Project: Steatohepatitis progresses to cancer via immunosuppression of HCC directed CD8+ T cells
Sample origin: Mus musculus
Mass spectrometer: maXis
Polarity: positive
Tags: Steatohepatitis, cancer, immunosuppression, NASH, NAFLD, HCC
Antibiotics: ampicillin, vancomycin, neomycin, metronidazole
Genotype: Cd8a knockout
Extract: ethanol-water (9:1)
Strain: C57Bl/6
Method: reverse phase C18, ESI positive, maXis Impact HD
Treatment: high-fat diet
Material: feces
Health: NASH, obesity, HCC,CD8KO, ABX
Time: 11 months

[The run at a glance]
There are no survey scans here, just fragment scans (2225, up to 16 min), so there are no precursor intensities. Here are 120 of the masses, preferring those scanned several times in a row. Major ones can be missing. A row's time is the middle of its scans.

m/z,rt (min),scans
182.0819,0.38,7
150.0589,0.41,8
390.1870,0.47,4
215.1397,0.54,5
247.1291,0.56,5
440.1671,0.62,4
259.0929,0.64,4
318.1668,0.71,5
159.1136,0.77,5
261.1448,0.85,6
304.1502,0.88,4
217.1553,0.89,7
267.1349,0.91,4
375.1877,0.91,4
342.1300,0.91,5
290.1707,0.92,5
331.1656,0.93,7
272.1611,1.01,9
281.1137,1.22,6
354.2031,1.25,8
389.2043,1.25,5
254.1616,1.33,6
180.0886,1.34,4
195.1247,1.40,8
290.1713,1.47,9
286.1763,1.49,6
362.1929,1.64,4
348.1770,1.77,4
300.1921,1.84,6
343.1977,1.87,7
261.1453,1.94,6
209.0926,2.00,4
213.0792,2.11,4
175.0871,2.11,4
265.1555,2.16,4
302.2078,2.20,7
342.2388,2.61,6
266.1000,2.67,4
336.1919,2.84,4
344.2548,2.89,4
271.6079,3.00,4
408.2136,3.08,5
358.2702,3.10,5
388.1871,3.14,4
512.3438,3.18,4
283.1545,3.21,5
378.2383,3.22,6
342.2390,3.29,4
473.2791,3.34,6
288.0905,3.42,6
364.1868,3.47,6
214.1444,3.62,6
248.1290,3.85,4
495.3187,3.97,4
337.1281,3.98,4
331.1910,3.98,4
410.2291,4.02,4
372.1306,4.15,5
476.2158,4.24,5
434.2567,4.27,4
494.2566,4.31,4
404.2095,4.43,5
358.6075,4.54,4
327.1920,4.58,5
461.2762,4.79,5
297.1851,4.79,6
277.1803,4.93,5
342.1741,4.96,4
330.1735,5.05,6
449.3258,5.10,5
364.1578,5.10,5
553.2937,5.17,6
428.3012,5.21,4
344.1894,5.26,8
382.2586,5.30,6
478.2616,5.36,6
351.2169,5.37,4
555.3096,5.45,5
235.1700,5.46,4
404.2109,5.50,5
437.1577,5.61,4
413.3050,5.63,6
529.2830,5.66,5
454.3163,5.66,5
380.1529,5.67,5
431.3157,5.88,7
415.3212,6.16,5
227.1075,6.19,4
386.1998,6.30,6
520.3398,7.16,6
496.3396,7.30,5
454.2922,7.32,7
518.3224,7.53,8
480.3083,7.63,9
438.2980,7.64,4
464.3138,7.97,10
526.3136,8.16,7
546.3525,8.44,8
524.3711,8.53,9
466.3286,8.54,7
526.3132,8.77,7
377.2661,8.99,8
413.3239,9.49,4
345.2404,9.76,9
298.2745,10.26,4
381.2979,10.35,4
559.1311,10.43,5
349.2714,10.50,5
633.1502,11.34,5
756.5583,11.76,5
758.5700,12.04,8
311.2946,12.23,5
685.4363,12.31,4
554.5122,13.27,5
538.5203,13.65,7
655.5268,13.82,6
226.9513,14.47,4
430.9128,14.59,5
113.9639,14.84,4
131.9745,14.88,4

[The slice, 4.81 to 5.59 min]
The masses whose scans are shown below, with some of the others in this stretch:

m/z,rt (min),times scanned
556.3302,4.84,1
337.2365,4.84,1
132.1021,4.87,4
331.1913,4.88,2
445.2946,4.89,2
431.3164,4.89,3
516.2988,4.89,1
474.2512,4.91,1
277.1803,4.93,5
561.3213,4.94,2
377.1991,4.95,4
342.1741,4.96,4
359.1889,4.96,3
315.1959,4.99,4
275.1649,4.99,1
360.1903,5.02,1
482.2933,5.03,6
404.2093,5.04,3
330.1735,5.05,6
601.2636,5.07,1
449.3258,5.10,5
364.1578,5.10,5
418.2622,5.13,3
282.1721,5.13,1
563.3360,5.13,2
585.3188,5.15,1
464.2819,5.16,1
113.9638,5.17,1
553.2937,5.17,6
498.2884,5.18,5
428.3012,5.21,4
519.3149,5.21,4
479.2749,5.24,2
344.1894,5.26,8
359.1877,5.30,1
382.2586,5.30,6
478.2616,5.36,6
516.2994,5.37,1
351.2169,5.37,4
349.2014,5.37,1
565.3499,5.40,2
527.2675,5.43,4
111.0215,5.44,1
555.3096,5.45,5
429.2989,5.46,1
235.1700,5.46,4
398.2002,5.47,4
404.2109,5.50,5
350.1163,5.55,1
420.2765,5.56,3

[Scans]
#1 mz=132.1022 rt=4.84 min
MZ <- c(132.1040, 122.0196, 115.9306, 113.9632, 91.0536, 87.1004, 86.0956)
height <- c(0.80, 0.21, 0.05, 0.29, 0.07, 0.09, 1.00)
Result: Ranked ion formulas (unconfirmed): C6H14NO2+, score 0.31. Losses from the precursor: CH2O2 to 86.0956. Small ions: 86.0956 C5H12N+. Often a marker: 86.0956 (leucine or isoleucine immonium); isomers are possible.

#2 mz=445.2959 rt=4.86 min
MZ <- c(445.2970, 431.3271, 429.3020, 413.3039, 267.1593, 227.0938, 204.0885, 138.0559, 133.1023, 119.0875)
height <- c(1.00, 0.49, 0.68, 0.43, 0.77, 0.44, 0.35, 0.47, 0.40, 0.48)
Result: Ion formula probably C27H41O5+.

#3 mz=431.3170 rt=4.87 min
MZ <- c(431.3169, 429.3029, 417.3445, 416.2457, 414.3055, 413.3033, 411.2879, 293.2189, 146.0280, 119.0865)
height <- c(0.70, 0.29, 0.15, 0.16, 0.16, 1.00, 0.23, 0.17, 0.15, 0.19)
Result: Ion formula probably C27H43O4+.

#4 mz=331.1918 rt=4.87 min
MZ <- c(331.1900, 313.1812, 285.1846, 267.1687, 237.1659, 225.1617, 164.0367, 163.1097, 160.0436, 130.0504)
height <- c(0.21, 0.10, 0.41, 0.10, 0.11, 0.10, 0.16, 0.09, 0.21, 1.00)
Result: C20H27O4+; most likely C20H26O4 as [M+H]+. No structure assigned. Some main peaks are unassigned, so the spectrum may be mixed.

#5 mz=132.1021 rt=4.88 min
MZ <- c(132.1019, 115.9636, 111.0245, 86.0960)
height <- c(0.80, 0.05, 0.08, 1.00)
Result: [M+H]+ of C6H13NO2; a weak lead is Leucine, CC(C)CC(N)C(=O)O or something close to it. Estimated probability 0.64. Class: Carboxylic acids and derivatives.
Peak assignments: 86.0960 = C5H12N+ | 132.1019 = C6H14NO2+ (precursor)

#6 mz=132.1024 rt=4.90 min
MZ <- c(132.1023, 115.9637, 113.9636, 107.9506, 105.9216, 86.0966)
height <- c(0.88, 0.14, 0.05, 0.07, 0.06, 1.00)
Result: C6H14NO2+; most likely C6H13NO2 as [M+H]+. No structure assigned. Estimated probability 0.96. Class: Carboxylic acids and derivatives.
Possible structures for C6H13NO2 [M+H]+ (probability): Isoleucine, CCC(C)C(N)C(=O)O: 34% | Leucine, CC(C)CC(N)C(=O)O: 4% | none of these: 62%
Peak assignments: 86.0966 = C5H12N+ | 132.1023 = C6H14NO2+ (precursor)

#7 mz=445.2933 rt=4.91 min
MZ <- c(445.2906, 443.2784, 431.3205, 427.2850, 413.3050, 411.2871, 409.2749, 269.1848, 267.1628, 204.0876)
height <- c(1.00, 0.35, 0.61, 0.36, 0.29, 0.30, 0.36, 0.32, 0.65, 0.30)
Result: Losses from the precursor: H2O to 427.2850, 2 H2O to 409.2749.

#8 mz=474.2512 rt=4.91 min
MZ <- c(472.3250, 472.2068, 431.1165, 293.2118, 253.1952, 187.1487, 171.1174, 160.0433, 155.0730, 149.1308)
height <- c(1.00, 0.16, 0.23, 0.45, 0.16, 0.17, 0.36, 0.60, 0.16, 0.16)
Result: No confident match or formula.

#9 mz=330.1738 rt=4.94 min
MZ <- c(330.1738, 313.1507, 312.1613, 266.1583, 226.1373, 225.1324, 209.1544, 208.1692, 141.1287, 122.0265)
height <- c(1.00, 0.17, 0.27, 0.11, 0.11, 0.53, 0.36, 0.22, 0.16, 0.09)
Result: C16H28NO4S+; most likely C16H27NO4S as [M+H]+. No structure assigned. Estimated probability 0.91. Class: Carboxylic acids and derivatives.
Peak assignments: 122.0265 = C3H8NO2S+ | 141.1287 = C9H17O+ | 208.1692 = C13H22NO+ | 209.1544 = C13H21O2+ | 225.1324 = C13H21OS+ | 266.1583 = C15H24NOS+ | 312.1613 = C16H26NO3S+ | 330.1738 = C16H28NO4S+ (precursor)

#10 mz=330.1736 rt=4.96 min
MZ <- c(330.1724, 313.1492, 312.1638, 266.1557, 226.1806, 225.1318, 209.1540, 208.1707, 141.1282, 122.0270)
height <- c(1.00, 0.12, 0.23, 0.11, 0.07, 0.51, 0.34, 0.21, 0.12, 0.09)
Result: C16H28NO4S+; most likely C16H27NO4S as [M+H]+. No structure assigned. Estimated probability 0.91. Class: Carboxylic acids and derivatives.
Peak assignments: 122.0270 = C3H8NO2S+ | 141.1282 = C9H17O+ | 208.1707 = C13H22NO+ | 209.1540 = C13H21O2+ | 225.1318 = C13H21OS+ | 226.1806 = C13H24NO2+ | 266.1557 = C15H24NOS+ | 312.1638 = C16H26NO3S+ | 313.1492 = C16H25O4S+ | 330.1724 = C16H28NO4S+ (precursor)

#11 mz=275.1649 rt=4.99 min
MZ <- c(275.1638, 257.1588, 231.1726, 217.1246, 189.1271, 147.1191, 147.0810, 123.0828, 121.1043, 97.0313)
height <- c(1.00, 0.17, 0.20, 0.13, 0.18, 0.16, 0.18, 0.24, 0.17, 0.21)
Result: Ion formula probably C17H23O3+.

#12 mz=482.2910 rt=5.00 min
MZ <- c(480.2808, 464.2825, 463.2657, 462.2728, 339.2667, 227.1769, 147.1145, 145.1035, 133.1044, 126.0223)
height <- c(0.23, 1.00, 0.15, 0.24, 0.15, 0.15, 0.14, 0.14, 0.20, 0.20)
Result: Losses from the precursor: H2O to 464.2825.

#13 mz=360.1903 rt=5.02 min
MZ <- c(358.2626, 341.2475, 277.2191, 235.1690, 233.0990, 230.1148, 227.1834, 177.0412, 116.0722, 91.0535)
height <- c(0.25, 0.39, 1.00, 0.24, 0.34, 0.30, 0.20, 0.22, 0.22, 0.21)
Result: Small ions: 116.0722 C5H10NO2+.

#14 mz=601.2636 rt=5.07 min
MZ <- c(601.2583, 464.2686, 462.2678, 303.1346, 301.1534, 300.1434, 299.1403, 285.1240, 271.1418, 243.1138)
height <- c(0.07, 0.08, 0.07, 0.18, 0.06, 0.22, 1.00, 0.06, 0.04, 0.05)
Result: C33H37N4O7+; most likely C33H36N4O7 as [M+H]+. No structure assigned. Estimated probability 0.91. Class: Tetrapyrroles and derivatives.
Peak assignments: 243.1138 = C14H15N2O2+ | 285.1240 = C16H17N2O3+ | 464.2686 = C31H34N3O+ | 601.2583 = C33H37N4O7+ (precursor)

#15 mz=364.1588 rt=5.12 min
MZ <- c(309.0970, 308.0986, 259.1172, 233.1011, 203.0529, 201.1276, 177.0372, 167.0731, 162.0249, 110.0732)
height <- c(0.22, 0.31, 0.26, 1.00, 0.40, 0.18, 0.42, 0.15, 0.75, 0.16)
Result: Ion formula probably C17H27NNaO4S+. This ion alone may not settle the call. Estimated probability 0.55.
Peak assignments: 167.0731 = C6H15O3S+ | 177.0372 = C10H9OS+ | 201.1276 = C14H17O+ | 233.1011 = C14H17OS+

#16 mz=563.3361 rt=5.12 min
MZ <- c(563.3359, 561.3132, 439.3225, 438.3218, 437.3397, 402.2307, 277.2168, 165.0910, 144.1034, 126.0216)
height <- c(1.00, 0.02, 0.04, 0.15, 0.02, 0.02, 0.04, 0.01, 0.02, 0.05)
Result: Ion formula probably C27H51N2O8S+. Estimated probability 0.72.
Possible structures for C27H50N2O8S [M+H]+ (probability): C[N+](C)(C)CC(CC(=O)[O-])OC(=O)CCCCCCCC=CCCCCCCCC(=O)NCCS(=O)(=O)O (in silico): 18% | none of these: 82%
Peak assignments: 126.0216 = C2H8NO3S+ | 144.1034 = C7H14NO2+ | 165.0910 = C10H13O2+ | 402.2307 = C20H36NO5S+ | 563.3359 = C27H51N2O8S+ (precursor)

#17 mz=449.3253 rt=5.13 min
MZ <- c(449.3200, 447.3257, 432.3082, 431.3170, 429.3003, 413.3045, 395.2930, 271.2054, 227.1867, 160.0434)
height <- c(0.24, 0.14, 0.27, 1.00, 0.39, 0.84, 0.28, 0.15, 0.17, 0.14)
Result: Ion formula probably C27H45O5+.

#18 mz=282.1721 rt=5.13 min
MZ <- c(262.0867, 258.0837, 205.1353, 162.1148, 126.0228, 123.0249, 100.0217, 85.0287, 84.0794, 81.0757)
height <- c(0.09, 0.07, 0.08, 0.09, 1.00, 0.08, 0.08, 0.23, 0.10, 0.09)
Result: Small ions: 85.0287 C4H5O2+, 84.0794 C5H10N+.

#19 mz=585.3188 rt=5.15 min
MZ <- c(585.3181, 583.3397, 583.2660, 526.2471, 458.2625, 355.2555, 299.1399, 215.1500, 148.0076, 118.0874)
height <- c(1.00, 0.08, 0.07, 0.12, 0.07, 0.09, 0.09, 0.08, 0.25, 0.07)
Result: Losses from the precursor: C3H9N to 526.2471. Small ions: 118.0874 C5H12NO2+.

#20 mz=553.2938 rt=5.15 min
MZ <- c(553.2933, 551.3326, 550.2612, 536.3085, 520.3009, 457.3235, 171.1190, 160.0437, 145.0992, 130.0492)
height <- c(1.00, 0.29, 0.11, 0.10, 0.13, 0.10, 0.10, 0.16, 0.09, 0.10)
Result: Unknown.

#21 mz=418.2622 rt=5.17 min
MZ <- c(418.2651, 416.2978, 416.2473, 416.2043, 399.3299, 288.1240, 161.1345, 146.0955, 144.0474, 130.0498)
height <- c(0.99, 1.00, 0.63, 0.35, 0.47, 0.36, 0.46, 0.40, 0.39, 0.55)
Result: Ion formula probably C21H40NO5S+. A better scan would help confirm this. Estimated probability 0.78.
Peak assignments: 130.0498 = C5H8NO3+ | 144.0474 = C6H10NOS+ | 146.0955 = C10H12N+ | 161.1345 = C9H21S+ | 288.1240 = C13H22NO4S+ | 418.2651 = C21H40NO5S+ (precursor)

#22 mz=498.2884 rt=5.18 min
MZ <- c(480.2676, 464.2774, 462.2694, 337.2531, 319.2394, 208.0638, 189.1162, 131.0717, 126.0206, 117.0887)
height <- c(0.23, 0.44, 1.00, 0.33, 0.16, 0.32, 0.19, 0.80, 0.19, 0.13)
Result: [M+H-H2O]+ of C26H45NO7S; probably Taurocholic acid, CC(CCC(=O)NCCS(=O)(=O)O)C1CCC2C3C(O)CC4CC(O)CCC4(C)C3CC(O)C12C or a near isomer. Estimated probability 0.73.
Peak assignments: 126.0206 = C2H8NO3S+ | 131.0717 = C6H11O3+ | 208.0638 = C7H14NO4S+ | 319.2394 = C24H31+ | 462.2694 = C26H40NO4S+

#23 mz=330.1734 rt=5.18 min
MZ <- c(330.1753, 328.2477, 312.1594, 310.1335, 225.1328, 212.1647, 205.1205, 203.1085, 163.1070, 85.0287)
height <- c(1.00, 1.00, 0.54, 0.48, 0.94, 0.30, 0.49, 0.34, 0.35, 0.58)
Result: Ion formula probably C16H28NO4S+. A better scan would help confirm this.

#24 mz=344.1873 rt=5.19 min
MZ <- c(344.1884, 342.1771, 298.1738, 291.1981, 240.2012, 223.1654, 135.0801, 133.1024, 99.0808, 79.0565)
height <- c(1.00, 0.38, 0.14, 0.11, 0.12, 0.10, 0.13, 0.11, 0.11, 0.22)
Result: Ion formula probably C17H30NO4S+. A better scan would help confirm this.

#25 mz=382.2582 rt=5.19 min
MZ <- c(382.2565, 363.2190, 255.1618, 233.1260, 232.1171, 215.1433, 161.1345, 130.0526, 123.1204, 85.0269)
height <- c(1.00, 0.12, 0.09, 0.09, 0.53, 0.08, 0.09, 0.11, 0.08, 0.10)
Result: Ion formula probably C21H36NO5+. A better scan would help confirm this.

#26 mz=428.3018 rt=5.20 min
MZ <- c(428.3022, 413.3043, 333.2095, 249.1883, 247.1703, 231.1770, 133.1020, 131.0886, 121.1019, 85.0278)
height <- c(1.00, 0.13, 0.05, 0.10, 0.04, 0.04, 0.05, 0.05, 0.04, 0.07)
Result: Ion formula probably C23H42NO6+. A better scan would help confirm this.

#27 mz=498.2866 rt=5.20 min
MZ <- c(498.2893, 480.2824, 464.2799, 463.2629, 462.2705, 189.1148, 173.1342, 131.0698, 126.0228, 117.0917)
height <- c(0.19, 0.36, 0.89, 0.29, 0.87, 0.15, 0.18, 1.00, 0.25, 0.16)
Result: [M+H-H2O]+ of C26H45NO7S; probably Taurocholic acid, CC(CCC(=O)NCCS(=O)(=O)O)C1CCC2C3C(O)CC4CC(O)CCC4(C)C3CC(O)C12C or a near isomer. A better scan would help confirm this. Estimated probability 0.87.
Possible structures (probability): Taurocholic acid, CC(CCC(=O)NCCS(=O)(=O)O)C1CCC2C3C(O)CC4CC(O)CCC4(C)C3CC(O)C12C as [M+H-H2O]+: 40% | CC(CCC(=O)NCCS(=O)(=O)O)C1CCC2C3=CCC4CC(O)CCC4(C)C3CC(O)C21C as [M+H]+ (in silico): 4% | taurohyocholic acid, CC(CCC(=O)NCCS(=O)(=O)O)C1CCC2C3C(O)C(O)C4CC(O)CCC4(C)C3CCC12C as [M+H-H2O]+: 3% | none of these: 53%
Peak assignments: 117.0917 = C6H13O2+ | 126.0228 = C2H8NO3S+ | 131.0698 = C6H11O3+ | 462.2705 = C26H40NO4S+ | 480.2824 = C26H42NO5S+ | 498.2893 = C26H44NO6S+ (precursor)

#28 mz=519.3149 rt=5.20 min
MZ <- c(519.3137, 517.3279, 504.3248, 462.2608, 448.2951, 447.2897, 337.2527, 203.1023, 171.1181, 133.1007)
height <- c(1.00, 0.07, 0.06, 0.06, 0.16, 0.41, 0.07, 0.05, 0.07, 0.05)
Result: Unknown.

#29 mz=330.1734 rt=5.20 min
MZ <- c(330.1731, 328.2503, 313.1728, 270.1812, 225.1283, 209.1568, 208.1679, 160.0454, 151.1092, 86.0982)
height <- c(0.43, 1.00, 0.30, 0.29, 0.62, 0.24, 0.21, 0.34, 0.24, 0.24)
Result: The ion is C16H28NO4S+. A better scan would help confirm this.

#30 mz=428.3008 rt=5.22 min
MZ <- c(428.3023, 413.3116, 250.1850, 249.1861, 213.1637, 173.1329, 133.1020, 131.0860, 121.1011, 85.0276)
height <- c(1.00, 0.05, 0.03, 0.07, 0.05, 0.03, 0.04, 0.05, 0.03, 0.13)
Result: Ion formula probably C23H42NO6+. A better scan would help confirm this. Estimated probability 0.84.
Peak assignments: 85.0276 = C4H5O2+ | 121.1011 = C9H13+ | 131.0860 = C10H11+ | 133.1020 = C10H13+ | 173.1329 = C13H17+ | 213.1637 = C16H21+ | 249.1861 = C16H25O2+ | 428.3023 = C23H42NO6+ (precursor)

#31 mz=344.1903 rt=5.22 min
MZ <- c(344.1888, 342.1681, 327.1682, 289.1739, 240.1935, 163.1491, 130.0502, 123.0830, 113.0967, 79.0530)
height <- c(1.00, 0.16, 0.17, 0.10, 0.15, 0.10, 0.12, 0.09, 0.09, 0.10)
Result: Ion formula probably C17H30NO4S+. A better scan would help confirm this. Estimated probability 0.78.
Peak assignments: 79.0530 = C6H7+ | 113.0967 = C7H13O+ | 130.0502 = C5H8NO3+ | 163.1491 = C12H19+ | 240.1935 = C14H26NO2+ | 344.1888 = C17H30NO4S+ (precursor)

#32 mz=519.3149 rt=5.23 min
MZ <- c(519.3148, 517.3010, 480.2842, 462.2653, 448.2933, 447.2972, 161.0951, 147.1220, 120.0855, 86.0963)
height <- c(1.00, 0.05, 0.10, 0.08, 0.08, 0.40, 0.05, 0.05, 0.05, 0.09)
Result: Small ions: 86.0963 C5H12N+. Often a marker: 86.0963 (leucine or isoleucine immonium); isomers are possible.

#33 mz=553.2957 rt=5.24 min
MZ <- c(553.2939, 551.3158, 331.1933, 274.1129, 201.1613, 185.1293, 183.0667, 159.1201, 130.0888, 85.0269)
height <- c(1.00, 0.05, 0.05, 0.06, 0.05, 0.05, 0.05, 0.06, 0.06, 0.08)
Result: Unassigned.

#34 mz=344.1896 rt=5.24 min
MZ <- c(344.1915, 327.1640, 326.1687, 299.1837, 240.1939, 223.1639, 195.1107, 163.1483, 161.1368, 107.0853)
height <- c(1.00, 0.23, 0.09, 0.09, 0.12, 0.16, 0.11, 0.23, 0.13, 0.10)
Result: Ion formula probably C17H30NO4S+. A better scan would help confirm this. Estimated probability 0.78.
Peak assignments: 107.0853 = C8H11+ | 161.1368 = C9H21S+ | 163.1483 = C12H19+ | 240.1939 = C14H26NO2+ | 327.1640 = C17H27O4S+ | 344.1915 = C17H30NO4S+ (precursor)

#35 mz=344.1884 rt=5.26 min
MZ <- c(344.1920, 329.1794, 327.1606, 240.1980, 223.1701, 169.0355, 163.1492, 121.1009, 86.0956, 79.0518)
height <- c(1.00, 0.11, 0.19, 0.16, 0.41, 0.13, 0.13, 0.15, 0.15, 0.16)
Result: Ion formula probably C17H30NO4S+. A better scan would help confirm this. Estimated probability 0.79.
Peak assignments: 86.0956 = C5H12N+ | 121.1009 = C9H13+ | 163.1492 = C12H19+ | 223.1701 = C14H23O2+ | 240.1980 = C14H26NO2+ | 327.1606 = C17H27O4S+ | 344.1920 = C17H30NO4S+ (precursor)

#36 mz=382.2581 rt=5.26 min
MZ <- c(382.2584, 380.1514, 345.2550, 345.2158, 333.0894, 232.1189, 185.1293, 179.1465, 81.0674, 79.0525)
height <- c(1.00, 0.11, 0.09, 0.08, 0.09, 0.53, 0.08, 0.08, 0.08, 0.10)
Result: Ion formula probably C21H36NO5+. A better scan would help confirm this. Estimated probability 0.81.
Possible structures for C21H32O5 [M+NH4]+ (probability): COC(=O)C1(C)CCCC2(C)C3CC4OOC3(C=C4C(C)(C)O)CCC12: 6% | C=C1CCC2C(C)(CO)C(O)CCC2(C)C1CC=C1C(=O)OCC1OC: 6% | C=C1CCC2C(C)(CO)C(O)CCC2(C)C1CC(OC)C1=CCOC1=O: 3% | none of these: 85%
Peak assignments: 79.0525 = C6H7+ | 232.1189 = C10H18NO5+ | 382.2584 = C21H36NO5+ (precursor)

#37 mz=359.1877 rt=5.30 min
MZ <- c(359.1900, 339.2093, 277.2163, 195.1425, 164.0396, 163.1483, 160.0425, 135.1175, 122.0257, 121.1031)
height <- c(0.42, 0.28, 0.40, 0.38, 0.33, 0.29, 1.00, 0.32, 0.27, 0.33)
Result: Small ions: 135.1175 C10H15+.

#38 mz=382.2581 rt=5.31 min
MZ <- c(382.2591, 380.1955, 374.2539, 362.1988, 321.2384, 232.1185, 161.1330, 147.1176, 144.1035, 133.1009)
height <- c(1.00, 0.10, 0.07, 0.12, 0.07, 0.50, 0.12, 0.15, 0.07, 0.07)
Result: Ion formula probably C21H36NO5+. A better scan would help confirm this. Estimated probability 0.70.
Peak assignments: 133.1009 = C10H13+ | 144.1035 = C7H14NO2+ | 147.1176 = C11H15+ | 161.1330 = C12H17+ | 232.1185 = C10H18NO5+ | 382.2591 = C21H36NO5+ (precursor)

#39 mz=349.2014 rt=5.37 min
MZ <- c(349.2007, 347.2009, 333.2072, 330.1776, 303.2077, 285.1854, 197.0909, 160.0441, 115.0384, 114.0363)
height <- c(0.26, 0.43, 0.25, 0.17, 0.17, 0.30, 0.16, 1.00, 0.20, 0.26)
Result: The ion is C20H29O5+. A better scan would help confirm this. Some main peaks are unassigned, so the spectrum may be mixed.

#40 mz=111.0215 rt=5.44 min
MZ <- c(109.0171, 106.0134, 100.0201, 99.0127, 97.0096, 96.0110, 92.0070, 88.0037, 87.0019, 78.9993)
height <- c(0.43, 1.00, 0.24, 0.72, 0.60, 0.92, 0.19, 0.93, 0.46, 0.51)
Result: Ion formula probably C2H8O3P+. Some main peaks are unassigned, so the spectrum may be mixed.

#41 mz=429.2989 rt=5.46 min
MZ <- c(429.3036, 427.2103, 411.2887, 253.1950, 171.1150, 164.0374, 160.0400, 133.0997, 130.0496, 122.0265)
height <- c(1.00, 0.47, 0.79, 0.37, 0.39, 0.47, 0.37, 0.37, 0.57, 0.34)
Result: Losses from the precursor: H2O to 411.2887.

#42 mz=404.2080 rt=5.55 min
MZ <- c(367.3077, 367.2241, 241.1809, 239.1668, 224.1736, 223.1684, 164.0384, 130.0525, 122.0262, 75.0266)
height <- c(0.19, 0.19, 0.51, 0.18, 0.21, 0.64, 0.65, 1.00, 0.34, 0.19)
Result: Ion formula probably C19H34NO6S+. A better scan would help confirm this. Estimated probability 0.81.
Peak assignments: 75.0266 = C3H7S+ | 122.0262 = C3H8NO2S+ | 164.0384 = C5H10NO3S+ | 223.1684 = C14H23O2+ | 241.1809 = C14H25O3+

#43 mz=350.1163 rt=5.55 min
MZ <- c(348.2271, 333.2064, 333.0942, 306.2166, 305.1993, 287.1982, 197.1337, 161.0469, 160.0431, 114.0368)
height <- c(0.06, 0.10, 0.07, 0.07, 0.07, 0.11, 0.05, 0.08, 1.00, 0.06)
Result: [M+H]+ of C16H19N3O4S; a weak lead is Ampicillin, CC1(C)SC2C(NC(=O)C(N)c3ccccc3)C(=O)N2C1C(=O)O or something close to it. Estimated probability 0.57.
Peak assignments: 114.0368 = C5H8NS+ | 160.0431 = C6H10NO2S+ | 197.1337 = C15H17+

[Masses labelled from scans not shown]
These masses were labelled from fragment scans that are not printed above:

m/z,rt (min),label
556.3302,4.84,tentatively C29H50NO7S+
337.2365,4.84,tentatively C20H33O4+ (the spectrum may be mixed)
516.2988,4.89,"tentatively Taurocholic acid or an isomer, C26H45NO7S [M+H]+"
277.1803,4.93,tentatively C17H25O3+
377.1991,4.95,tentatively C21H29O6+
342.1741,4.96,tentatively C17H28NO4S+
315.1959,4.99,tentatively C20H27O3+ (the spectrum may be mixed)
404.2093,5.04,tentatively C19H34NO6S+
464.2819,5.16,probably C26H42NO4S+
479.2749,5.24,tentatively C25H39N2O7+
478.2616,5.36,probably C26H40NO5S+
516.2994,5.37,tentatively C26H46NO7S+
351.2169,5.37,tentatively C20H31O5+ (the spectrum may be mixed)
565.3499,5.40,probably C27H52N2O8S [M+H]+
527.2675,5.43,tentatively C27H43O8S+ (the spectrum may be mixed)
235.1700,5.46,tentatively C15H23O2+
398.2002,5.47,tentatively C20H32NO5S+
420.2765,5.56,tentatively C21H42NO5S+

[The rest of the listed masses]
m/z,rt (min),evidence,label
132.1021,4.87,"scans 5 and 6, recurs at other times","tentatively Leucine or an isomer, C6H13NO2 [M+H]+ (perhaps background, or a peak's tail)"
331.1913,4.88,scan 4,probably C20H26O4 [M+H]+ (the spectrum may be mixed)
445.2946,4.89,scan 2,tentatively C27H41O5+
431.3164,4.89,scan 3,tentatively C27H43O4+
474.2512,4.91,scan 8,unlabelled
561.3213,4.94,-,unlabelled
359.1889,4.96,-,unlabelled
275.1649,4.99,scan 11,tentatively C17H23O3+
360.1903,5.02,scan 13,unlabelled
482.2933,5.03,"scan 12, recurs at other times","unlabelled (perhaps background, or a peak's tail)"
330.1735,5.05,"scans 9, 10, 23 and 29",probably C16H27NO4S [M+H]+
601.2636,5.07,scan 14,probably C33H36N4O7 [M+H]+
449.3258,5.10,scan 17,tentatively C27H45O5+
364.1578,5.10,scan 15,tentatively C17H27NNaO4S+
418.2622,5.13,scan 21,tentatively C21H40NO5S+
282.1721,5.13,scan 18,unlabelled
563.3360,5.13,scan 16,tentatively C27H51N2O8S+
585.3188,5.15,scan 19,unlabelled
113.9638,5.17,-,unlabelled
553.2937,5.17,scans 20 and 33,unlabelled
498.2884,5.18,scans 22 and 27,"likely Taurocholic acid or an isomer, C26H45NO7S [M+H-H2O]+"
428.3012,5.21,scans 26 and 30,tentatively C23H42NO6+
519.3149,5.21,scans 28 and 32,unlabelled
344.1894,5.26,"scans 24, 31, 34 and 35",tentatively C17H30NO4S+
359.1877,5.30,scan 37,unlabelled
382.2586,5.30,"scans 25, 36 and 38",tentatively C21H36NO5+
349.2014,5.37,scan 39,probably C20H29O5+ (the spectrum may be mixed)
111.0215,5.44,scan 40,tentatively C2H8O3P+ (the spectrum may be mixed)
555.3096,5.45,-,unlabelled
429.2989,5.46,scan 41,unlabelled
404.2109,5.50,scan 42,tentatively C19H34NO6S+
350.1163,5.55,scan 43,"tentatively Ampicillin or an isomer, C16H19N3O4S [M+H]+"